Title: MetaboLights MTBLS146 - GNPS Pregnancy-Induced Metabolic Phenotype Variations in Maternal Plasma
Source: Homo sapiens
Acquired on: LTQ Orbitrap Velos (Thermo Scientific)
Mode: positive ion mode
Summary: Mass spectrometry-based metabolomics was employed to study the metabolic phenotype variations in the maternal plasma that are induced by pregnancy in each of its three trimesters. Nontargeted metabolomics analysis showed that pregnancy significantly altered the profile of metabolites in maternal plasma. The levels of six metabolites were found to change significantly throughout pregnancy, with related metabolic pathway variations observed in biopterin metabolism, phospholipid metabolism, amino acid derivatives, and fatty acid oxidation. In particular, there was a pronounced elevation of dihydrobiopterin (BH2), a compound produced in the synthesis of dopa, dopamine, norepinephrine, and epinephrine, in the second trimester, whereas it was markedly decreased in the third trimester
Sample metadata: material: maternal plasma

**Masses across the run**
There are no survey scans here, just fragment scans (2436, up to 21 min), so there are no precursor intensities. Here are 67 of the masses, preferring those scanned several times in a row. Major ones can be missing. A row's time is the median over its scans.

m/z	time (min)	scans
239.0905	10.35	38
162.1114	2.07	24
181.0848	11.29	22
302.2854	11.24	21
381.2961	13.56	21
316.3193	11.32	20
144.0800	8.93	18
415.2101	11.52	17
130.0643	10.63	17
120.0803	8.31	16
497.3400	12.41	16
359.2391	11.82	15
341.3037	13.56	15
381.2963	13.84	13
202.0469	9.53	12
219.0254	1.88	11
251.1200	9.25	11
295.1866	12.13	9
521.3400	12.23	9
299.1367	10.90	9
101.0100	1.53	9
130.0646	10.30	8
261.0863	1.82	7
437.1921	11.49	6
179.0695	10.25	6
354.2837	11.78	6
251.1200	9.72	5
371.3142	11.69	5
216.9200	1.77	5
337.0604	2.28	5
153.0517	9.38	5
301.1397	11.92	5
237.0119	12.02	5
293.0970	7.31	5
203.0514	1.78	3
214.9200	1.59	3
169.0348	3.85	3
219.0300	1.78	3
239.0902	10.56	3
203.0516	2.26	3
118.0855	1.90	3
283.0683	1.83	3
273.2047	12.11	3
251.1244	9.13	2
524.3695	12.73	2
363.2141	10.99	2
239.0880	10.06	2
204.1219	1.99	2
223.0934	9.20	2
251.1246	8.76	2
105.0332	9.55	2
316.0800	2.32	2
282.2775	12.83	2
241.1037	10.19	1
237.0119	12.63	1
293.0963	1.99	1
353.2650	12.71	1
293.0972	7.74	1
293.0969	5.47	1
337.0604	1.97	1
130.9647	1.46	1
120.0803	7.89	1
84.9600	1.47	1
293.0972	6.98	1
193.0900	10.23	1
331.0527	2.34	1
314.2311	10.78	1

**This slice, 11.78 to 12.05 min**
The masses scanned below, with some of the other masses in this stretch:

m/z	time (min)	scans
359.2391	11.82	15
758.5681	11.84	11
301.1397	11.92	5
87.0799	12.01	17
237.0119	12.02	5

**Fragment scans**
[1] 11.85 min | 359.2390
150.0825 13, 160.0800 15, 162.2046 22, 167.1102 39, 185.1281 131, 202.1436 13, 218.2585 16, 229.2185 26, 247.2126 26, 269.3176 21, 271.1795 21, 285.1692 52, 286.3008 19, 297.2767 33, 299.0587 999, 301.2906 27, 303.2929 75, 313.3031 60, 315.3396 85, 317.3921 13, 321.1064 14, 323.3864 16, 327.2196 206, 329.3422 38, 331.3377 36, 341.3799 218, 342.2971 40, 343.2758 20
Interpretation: Likely siloxane background ion. This scan alone may not settle the call. Confidence 0.93.

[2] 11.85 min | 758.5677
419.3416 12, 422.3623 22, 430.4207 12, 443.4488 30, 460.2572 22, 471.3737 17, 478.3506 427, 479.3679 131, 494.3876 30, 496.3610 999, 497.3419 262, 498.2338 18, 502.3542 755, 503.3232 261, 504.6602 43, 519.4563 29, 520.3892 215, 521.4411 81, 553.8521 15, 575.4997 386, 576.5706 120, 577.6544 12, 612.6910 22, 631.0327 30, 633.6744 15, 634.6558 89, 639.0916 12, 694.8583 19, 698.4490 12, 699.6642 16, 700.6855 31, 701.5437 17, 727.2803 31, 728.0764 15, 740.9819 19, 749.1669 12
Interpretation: Ion formula probably C42H81NO8P+. This scan alone may not settle the call. Confidence 0.76.
Fragment ions:
  m/z 478.3506 C28H48NO5+
  m/z 479.3679 C29H52O3P+
  m/z 497.3419 C28H50O5P+
  m/z 502.3542 C23H53NO8P+
  m/z 576.5706 C38H74NO2+

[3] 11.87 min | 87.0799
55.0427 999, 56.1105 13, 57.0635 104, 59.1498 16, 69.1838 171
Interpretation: The ion is C5H11O+. This scan alone may not settle the call. Some main peaks are unassigned, so the spectrum may be mixed.

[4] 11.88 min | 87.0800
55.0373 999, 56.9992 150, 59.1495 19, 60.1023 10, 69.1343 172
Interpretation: The ion is C5H11O+. This scan alone may not settle the call. Some main peaks are unassigned, so the spectrum may be mixed.

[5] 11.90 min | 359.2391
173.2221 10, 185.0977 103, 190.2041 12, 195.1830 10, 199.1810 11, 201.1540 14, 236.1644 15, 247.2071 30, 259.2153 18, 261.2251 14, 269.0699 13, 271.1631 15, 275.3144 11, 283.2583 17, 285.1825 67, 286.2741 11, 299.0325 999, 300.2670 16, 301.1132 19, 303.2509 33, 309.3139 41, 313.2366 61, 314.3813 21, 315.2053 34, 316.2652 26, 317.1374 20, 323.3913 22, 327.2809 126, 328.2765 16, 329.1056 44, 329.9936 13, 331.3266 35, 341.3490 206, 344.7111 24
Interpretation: Likely siloxane background ion. This scan alone may not settle the call. Confidence 0.93.

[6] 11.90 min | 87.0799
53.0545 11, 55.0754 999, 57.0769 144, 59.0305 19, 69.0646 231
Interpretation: The ion is C5H11O+. This scan alone may not settle the call. Some main peaks are unassigned, so the spectrum may be mixed.

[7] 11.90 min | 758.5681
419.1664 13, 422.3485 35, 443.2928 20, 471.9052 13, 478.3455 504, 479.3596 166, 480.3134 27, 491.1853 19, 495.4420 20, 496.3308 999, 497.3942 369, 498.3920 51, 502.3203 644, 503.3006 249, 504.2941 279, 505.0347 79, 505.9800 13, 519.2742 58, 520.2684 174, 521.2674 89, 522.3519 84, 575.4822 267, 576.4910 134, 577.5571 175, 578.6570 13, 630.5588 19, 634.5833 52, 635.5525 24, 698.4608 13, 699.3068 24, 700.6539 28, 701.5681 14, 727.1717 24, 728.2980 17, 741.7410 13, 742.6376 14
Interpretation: Ion formula probably C42H81NO8P+. This scan alone may not settle the call. Confidence 0.65.
Fragment ions:
  m/z 497.3942 C26H58O6P+
  m/z 498.3920 C25H57NO6P+
  m/z 522.3519 C26H53NO7P+
  m/z 577.5571 C38H73O3+

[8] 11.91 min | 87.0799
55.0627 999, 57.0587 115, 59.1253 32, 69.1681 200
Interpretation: Ion formula probably C5H11O+. This scan alone may not settle the call. Some main peaks are unassigned, so the spectrum may be mixed.

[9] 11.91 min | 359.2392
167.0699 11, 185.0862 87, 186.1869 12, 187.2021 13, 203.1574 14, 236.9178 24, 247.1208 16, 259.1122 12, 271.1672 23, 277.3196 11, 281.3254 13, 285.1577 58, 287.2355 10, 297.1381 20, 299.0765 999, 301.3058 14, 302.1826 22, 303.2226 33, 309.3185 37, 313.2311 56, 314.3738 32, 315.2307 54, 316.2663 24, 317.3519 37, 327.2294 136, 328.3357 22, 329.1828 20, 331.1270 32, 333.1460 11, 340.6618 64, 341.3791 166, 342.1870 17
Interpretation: Likely siloxane background ion. This scan alone may not settle the call. Confidence 0.93.

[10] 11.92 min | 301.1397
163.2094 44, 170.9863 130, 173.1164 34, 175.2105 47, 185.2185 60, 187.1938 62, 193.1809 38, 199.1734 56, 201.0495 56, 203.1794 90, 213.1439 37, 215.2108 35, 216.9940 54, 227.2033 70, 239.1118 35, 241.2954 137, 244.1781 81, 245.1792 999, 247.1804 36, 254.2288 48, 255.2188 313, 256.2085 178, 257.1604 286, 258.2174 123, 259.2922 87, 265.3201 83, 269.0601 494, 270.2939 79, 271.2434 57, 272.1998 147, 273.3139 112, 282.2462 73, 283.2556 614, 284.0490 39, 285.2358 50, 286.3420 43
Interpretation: Ion formula probably C16H22NaO4+. Another ion of the same compound would help confirm this. Some main peaks are unassigned, so the spectrum may be mixed.

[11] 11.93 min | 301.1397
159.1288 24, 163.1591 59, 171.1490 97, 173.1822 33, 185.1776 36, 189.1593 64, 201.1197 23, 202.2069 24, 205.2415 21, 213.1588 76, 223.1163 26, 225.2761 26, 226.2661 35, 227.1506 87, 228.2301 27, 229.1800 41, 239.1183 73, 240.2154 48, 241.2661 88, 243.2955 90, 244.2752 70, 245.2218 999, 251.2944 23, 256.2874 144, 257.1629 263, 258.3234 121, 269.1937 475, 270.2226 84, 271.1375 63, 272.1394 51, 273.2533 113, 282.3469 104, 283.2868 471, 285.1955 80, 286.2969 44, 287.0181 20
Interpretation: Ion formula probably C16H22NaO4+. Another ion of the same compound would help confirm this. Some main peaks are unassigned, so the spectrum may be mixed.

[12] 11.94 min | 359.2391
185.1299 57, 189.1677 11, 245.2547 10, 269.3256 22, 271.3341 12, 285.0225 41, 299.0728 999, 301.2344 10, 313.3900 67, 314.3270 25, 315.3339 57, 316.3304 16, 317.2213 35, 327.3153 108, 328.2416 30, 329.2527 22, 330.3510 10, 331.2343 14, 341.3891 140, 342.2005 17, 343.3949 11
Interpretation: Likely siloxane background ion. This scan alone may not settle the call. Confidence 0.93.

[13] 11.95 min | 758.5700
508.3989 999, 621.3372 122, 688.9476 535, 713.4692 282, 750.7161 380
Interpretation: Ion formula probably C42H81NO8P+.

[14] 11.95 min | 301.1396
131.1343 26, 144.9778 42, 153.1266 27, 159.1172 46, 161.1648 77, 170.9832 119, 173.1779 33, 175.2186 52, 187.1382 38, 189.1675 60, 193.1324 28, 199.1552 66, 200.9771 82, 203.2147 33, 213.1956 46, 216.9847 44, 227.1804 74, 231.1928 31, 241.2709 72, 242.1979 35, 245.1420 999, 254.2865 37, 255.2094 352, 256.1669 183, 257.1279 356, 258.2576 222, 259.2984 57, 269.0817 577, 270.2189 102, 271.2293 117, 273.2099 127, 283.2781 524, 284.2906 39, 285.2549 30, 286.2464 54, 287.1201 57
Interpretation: The ion is C16H22NaO4+. Another ion of the same compound would help confirm this. Some main peaks are unassigned, so the spectrum may be mixed.

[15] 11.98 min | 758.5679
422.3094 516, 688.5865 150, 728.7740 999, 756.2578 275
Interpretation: Ion formula probably C42H81NO8P+.

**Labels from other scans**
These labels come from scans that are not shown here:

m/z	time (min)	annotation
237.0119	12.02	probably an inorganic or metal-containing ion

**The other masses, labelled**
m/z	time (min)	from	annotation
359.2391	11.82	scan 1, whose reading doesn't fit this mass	no label
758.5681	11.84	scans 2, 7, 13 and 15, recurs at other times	tentatively C42H81NO8P+ (perhaps background, or a peak's tail)
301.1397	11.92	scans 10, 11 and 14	tentatively C16H22NaO4+ (the spectrum may be mixed)
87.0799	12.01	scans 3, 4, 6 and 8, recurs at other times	probably C5H11O+ (the spectrum may be mixed) (perhaps background, or a peak's tail)